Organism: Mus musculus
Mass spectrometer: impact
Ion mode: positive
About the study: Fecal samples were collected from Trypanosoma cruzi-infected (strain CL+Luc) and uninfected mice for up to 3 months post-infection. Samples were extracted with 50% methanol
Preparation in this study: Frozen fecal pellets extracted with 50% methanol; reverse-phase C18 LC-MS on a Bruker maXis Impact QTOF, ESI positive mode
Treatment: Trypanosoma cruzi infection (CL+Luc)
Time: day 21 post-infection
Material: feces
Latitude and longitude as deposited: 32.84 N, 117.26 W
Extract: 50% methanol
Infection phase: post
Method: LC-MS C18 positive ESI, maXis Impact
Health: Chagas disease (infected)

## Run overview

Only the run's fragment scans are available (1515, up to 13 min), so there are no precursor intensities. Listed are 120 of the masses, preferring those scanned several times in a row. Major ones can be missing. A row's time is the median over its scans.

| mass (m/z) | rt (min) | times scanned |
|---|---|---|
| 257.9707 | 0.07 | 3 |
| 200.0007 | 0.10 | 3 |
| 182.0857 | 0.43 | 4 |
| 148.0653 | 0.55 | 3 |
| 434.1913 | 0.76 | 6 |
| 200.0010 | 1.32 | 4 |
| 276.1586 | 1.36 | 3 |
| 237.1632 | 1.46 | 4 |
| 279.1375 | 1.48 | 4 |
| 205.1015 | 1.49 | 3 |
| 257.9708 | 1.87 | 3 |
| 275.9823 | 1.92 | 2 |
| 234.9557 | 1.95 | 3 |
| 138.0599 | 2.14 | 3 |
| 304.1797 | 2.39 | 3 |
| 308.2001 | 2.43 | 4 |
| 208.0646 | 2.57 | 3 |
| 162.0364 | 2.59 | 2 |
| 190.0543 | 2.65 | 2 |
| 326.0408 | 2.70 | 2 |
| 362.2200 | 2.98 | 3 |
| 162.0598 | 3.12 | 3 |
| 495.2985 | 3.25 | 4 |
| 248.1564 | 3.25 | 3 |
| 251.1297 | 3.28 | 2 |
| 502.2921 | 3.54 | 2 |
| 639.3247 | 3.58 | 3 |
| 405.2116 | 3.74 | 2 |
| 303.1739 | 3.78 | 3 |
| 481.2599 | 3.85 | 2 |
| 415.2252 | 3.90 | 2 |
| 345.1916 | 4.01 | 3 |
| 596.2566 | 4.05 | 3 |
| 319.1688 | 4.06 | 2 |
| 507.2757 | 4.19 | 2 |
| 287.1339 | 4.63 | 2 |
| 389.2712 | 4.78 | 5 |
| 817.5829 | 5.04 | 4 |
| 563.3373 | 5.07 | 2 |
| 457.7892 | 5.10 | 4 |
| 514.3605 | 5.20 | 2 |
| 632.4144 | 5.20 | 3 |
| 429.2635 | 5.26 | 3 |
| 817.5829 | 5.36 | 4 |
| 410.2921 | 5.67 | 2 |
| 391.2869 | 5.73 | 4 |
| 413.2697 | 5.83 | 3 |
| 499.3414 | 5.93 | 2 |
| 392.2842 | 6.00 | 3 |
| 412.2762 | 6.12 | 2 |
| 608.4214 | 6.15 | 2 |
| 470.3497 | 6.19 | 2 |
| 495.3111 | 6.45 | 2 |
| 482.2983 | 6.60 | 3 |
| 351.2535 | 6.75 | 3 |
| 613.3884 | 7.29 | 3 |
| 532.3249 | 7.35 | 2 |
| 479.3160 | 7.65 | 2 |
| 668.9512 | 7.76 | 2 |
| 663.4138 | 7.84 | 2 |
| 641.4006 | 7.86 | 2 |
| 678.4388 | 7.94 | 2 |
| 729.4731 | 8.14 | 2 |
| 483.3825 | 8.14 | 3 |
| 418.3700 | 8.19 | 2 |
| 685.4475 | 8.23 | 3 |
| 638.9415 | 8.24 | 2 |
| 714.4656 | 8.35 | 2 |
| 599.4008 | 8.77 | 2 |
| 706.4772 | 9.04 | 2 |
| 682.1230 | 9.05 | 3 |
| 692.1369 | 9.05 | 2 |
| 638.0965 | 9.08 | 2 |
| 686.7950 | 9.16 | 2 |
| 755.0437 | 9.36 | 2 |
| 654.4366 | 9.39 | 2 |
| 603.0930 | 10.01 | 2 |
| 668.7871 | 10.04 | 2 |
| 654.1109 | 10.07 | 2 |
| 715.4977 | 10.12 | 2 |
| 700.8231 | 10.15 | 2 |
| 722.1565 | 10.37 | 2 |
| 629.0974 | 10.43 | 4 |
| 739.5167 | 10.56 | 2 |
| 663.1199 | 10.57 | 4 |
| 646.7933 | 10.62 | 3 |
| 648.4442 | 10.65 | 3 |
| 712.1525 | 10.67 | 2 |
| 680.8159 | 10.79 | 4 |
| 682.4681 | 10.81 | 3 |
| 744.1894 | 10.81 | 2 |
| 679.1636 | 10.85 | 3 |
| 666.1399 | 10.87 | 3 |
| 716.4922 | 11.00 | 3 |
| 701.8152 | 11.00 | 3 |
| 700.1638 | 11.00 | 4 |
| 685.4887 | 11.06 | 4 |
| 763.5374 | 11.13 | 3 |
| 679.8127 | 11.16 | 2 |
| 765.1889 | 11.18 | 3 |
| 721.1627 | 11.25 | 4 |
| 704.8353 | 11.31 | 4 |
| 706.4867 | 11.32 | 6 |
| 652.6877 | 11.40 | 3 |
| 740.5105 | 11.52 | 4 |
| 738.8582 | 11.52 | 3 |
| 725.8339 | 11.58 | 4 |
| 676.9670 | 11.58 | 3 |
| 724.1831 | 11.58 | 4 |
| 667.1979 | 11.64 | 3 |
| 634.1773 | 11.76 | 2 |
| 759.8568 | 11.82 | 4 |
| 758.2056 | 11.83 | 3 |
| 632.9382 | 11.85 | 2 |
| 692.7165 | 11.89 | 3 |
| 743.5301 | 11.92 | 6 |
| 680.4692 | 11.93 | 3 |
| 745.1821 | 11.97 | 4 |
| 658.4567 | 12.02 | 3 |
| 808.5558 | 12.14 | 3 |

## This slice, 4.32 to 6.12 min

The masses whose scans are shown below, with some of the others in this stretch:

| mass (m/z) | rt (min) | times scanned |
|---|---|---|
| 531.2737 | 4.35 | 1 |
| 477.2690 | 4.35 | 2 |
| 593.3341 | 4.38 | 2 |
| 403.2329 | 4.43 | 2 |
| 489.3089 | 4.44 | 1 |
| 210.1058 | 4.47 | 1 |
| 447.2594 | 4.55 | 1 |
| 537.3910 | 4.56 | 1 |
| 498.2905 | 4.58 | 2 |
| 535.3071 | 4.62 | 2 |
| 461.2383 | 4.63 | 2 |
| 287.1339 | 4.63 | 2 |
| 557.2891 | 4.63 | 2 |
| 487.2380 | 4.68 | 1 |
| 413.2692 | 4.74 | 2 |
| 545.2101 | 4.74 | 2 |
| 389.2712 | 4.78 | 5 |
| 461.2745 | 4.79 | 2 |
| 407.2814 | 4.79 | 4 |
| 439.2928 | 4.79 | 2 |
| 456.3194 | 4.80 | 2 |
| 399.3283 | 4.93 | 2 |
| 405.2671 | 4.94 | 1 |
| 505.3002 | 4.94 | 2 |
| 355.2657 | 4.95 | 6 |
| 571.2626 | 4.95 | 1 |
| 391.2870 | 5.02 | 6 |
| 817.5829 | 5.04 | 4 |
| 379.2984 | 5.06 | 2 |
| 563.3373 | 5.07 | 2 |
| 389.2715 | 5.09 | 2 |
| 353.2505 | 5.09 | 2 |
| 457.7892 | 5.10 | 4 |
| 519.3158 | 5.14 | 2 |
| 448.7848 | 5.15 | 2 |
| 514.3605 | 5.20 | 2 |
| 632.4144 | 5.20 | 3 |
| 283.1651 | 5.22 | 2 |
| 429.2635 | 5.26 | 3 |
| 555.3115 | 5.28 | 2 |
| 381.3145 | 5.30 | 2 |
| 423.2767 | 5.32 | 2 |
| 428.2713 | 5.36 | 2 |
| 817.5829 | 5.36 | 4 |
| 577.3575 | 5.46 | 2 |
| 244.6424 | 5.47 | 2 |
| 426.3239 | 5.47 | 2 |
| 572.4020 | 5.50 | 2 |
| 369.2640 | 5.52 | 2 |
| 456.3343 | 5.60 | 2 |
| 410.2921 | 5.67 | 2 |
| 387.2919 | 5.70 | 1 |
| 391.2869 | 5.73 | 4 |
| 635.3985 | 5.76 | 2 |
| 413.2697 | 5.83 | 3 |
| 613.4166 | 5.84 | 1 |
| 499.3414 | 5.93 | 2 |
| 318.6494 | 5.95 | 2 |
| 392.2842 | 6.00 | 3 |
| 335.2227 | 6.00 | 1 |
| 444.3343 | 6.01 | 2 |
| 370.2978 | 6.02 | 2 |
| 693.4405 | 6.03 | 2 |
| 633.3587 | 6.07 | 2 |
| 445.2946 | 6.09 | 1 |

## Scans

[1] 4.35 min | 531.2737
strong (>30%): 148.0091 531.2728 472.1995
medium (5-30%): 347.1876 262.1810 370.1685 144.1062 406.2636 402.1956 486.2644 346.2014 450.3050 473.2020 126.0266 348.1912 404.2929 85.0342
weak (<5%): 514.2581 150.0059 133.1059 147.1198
C23H44N2NaO8S+; most likely C23H44N2O8S as [M+Na]+. No structure assigned. Estimated probability 0.87.
Chance of each structure for C23H44N2O8S [M+Na]+:
  C[N+](C)(C)CC(CC(=O)[O-])OC(=O)CCCCCCCCCCCCC(=O)NCCS(=O)(=O)O (in silico) (20%)
  not listed (80%)
Peak formulas, by exact mass:
  133.1059 C7H17S+
  370.1685 C16H29NNaO5S+
  406.2636 C20H40NO5S+
  472.1995 C20H35NNaO8S+ loss of C3H9N
  531.2728 precursor

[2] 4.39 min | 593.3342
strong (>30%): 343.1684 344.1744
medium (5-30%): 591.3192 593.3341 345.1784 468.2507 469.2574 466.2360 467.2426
C33H45N4O6+; most likely C33H44N4O6 as [M+H]+. No structure assigned. Estimated probability 0.88. Likely class: Tetrapyrroles and derivatives.
Chance of each structure for C33H44N4O6 [M+H]+:
  CCC1=C(C)C(=O)NC1CC1=NC(=Cc2[nH]c(CC3NC(=O)C(CC)C3C)c(C)c2CCC(=O)O)C(CCC(=O)O)=C1C (in silico) (12%)
  CCC=C(C)C(Cc1[nH]c(C=C2N=C(CC3NC(=O)C(C)=C3CC)C(C)=C2CCC(=O)O)c(CCC(=O)O)c1C)NC=O (4%)
  not listed (84%)
Peak formulas, by exact mass:
  343.1684 C19H23N2O4+
  344.1744 C19H24N2O4+•
  466.2360 C26H32N3O5+
  467.2426 C28H35O6+
  468.2507 C26H34N3O5+
  593.3341 precursor

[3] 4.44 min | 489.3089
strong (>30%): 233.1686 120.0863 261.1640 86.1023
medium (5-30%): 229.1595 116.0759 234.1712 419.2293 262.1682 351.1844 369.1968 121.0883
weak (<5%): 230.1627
C26H41N4O5+; most likely C26H40N4O5 as [M+H]+. No structure assigned.

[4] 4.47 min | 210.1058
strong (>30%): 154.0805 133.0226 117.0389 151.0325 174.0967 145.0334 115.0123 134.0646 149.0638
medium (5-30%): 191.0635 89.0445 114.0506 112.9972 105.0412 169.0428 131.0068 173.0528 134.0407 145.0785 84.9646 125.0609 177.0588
Mass differences fit C3H9N to 151.0325. Formula: undetermined. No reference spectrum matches.

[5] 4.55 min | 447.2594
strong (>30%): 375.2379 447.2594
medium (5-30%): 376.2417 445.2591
Tentative formulas, best first: C26H39O4S+, score 0.14. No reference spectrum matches.

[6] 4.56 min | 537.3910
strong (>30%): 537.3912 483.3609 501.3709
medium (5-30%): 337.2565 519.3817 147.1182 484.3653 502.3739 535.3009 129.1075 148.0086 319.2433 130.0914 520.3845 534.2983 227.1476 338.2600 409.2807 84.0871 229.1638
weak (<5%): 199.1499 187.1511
Composition C30H53N2O6+; not identified further. Estimated probability 0.94. Likely class: Steroids and steroid derivatives. This scan alone may not settle the call.
Chance of each structure for C30H52N2O6 [M+H]+:
  Lys-CA, CC(CCC(=O)NC(CCCCN)C(=O)O)C1CCC2C3C(O)CC4CC(O)CCC4(C)C3CC(O)C12C (18%)
  CC(CCC(=O)C(N)(CCCCN)C(=O)O)C1CCC2C3C(O)CC4CC(O)CCC4(C)C3CC(O)C12C (5%)
  not listed (77%)
Peak formulas, by exact mass:
  147.1182 C11H15+
  199.1499 C15H19+
  483.3609 C30H47N2O3+ loss of 3 H2O
  501.3709 C30H49N2O4+ loss of 2 H2O
  519.3817 C30H51N2O5+ loss of H2O
  537.3912 precursor

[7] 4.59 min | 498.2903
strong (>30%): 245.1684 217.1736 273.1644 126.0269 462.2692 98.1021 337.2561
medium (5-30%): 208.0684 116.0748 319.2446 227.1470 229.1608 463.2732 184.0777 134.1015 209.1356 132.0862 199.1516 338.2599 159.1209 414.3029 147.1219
Ion formula probably C26H44NO6S+.

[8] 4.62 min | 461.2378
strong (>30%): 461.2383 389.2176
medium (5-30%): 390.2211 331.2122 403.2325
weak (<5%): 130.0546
Ion formula probably C20H38NaO10+. Estimated probability 0.64.
Chance of each structure for C20H38O10 [M+Na]+:
  C=CCOCCOCCOCCOCCOCCOCCOCCOCCC(=O)O (47%)
  not listed (53%)

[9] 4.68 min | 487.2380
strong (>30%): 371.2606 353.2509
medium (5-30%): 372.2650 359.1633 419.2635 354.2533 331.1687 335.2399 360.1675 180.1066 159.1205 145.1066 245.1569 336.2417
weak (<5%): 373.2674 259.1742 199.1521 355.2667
Ion formula probably C24H39O8S+.

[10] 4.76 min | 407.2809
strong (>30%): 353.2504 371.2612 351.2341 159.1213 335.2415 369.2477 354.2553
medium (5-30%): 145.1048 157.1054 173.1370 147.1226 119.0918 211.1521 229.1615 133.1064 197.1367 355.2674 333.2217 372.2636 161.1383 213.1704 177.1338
Composition C24H39O5+; not identified further. This scan alone may not settle the call. Some main peaks are unassigned, so the spectrum may be mixed.

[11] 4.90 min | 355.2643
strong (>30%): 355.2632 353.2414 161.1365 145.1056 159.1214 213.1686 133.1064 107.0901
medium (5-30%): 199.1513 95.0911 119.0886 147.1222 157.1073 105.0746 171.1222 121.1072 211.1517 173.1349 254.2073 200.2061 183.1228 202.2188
Ion formula probably C24H35O2+. Some main peaks are unassigned, so the spectrum may be mixed.

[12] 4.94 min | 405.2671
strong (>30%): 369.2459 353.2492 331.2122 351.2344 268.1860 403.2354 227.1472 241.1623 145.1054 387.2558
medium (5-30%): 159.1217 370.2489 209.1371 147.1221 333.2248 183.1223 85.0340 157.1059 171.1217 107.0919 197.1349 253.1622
Composition C24H37O5+; not identified further. This scan alone may not settle the call. Some main peaks are unassigned, so the spectrum may be mixed.

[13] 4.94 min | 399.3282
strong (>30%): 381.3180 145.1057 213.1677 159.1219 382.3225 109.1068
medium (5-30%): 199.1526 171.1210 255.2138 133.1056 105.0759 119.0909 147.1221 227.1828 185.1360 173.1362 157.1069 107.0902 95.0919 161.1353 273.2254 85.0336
Composition C27H43O2+; not identified further. This scan alone may not settle the call. Some main peaks are unassigned, so the spectrum may be mixed.

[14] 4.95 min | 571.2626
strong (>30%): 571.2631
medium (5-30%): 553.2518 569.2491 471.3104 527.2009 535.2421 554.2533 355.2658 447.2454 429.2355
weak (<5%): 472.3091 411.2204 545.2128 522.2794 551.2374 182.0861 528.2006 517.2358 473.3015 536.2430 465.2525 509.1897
Mass differences fit H2O to 553.2518, 2 H2O to 535.2421. Formula: undetermined. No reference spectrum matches.

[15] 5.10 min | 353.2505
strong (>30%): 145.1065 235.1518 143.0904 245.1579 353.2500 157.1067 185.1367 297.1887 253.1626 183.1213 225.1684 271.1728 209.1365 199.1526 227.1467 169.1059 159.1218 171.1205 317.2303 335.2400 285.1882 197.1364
Ion formula probably C24H33O2+. This scan alone may not settle the call. Some main peaks are unassigned, so the spectrum may be mixed.

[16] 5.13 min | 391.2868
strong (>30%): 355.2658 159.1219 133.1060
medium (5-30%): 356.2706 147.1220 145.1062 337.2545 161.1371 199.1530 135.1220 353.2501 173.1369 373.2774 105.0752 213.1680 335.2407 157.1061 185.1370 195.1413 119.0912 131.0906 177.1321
Composition C24H39O4+; not identified further. This scan alone may not settle the call. Some main peaks are unassigned, so the spectrum may be mixed.

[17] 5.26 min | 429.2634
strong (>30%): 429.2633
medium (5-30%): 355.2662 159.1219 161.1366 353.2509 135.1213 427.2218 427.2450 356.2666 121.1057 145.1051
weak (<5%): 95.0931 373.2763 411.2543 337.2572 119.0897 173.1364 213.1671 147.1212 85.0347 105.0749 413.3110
Ion formula probably C24H38NaO5+.

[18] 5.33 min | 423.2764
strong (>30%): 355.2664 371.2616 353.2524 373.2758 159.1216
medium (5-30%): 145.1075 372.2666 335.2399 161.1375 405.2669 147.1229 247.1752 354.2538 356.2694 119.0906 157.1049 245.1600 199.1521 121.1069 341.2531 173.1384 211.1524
Composition C24H39O6+; not identified further.

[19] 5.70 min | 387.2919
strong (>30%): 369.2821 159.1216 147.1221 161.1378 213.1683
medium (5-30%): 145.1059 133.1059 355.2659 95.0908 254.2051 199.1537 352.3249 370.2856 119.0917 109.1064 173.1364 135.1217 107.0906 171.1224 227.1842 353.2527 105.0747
Composition C25H39O3+; not identified further. This scan alone may not settle the call. Some main peaks are unassigned, so the spectrum may be mixed.

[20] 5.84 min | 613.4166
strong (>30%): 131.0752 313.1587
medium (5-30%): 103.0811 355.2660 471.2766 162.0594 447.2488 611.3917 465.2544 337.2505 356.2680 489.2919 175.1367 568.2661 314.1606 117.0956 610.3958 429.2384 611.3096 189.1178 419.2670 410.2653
Ion formula probably C30H61O12+. This scan alone may not settle the call. Some main peaks are unassigned, so the spectrum may be mixed.

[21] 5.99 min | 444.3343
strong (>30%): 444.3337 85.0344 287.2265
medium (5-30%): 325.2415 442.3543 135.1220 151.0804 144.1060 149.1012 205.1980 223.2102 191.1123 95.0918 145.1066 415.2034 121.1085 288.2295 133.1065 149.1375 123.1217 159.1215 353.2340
Ion formula probably C24H46NO6+. Some main peaks are unassigned, so the spectrum may be mixed.

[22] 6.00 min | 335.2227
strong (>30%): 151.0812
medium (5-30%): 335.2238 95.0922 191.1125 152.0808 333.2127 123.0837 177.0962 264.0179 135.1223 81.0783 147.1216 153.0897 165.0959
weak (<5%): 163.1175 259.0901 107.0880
Ion formula probably C20H31O4+. The call may need more than this one scan. Some main peaks are unassigned, so the spectrum may be mixed.

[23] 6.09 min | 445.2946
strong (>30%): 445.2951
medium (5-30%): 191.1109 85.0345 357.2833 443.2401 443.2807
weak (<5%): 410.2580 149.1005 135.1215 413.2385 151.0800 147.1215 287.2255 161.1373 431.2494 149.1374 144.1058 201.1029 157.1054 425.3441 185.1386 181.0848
Mass differences fit H2O + NH3 to 410.2580. Formula: undetermined. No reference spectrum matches.

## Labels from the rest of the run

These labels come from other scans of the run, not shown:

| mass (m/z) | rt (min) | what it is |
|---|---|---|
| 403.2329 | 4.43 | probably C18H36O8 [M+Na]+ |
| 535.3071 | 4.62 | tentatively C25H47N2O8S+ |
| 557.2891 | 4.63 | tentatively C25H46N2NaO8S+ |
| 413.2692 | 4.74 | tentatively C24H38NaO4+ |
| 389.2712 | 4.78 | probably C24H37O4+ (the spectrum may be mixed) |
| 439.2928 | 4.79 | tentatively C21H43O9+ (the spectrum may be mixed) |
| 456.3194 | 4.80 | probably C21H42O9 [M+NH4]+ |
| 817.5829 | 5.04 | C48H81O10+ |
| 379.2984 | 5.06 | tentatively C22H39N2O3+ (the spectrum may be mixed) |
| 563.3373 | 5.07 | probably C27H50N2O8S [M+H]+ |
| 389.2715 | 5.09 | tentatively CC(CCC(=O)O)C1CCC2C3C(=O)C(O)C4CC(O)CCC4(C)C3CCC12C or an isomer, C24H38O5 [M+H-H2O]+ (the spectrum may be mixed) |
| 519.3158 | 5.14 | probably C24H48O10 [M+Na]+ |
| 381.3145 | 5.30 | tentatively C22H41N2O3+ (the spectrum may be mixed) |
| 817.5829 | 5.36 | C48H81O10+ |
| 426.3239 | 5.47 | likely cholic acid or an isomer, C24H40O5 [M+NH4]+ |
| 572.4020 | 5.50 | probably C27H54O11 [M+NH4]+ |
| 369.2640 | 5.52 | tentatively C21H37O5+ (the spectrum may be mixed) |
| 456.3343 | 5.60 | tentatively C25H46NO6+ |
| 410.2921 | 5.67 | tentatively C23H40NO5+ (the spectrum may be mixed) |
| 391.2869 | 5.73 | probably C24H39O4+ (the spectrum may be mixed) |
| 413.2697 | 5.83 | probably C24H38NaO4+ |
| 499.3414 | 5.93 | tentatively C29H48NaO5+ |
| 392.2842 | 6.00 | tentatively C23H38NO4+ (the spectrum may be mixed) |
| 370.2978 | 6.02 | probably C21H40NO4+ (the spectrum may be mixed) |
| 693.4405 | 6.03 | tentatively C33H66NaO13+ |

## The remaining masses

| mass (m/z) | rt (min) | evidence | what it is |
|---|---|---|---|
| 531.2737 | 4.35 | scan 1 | probably C23H44N2O8S [M+Na]+ |
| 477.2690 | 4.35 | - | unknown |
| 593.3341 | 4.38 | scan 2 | probably C33H44N4O6 [M+H]+ |
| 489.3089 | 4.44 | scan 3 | probably C26H40N4O5 [M+H]+ |
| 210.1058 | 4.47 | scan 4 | unknown |
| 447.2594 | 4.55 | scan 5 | unknown |
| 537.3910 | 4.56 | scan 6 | probably C30H53N2O6+ |
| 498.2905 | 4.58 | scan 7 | tentatively C26H44NO6S+ |
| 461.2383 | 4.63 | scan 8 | tentatively C20H38NaO10+ |
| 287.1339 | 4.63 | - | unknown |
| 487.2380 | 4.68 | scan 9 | tentatively C24H39O8S+ |
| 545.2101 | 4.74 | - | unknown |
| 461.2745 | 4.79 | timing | probably [M+Na]+ of the molecule that gives 456.3194 (C21H42O9) |
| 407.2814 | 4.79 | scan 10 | probably C24H39O5+ (the spectrum may be mixed) |
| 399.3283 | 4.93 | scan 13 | probably C27H43O2+ (the spectrum may be mixed) |
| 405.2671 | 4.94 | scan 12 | probably C24H37O5+ (the spectrum may be mixed) |
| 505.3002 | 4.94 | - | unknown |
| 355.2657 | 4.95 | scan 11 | tentatively C24H35O2+ (the spectrum may be mixed) |
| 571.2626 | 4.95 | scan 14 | unknown |
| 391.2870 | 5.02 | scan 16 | probably C24H39O4+ (the spectrum may be mixed) |
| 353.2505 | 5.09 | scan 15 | tentatively C24H33O2+ (the spectrum may be mixed) |
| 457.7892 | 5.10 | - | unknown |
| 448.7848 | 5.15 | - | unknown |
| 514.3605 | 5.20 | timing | probably [M+NH4]+ of the molecule that gives 519.3158 (C24H48O10) |
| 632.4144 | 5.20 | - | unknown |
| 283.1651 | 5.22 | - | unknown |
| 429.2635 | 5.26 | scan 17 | tentatively C24H38NaO5+ |
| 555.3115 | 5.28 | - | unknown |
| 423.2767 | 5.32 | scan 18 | probably C24H39O6+ |
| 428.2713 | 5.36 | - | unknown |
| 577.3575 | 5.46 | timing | probably [M+Na]+ of the molecule that gives 572.4020 (C27H54O11) |
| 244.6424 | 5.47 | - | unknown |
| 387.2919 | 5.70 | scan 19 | probably C25H39O3+ (the spectrum may be mixed) |
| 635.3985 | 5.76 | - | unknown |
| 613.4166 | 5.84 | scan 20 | tentatively C30H61O12+ (the spectrum may be mixed) |
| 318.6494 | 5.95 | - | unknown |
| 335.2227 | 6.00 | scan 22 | tentatively C20H31O4+ (the spectrum may be mixed) |
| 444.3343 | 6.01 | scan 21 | tentatively C24H46NO6+ (the spectrum may be mixed) |
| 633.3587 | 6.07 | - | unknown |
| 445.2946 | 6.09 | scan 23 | unknown |

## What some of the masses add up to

- At 4.80 min, 2 masses probably come from one molecule, C21H42O9: 456.3194 [M+NH4]+ and 461.2745 [M+Na]+.
- At 5.14 min, 2 masses probably come from one molecule, C24H48O10: 519.3158 [M+Na]+ and 514.3605 [M+NH4]+.
- At 5.50 min, 2 masses probably come from one molecule, C27H54O11: 572.4020 [M+NH4]+ and 577.3575 [M+Na]+.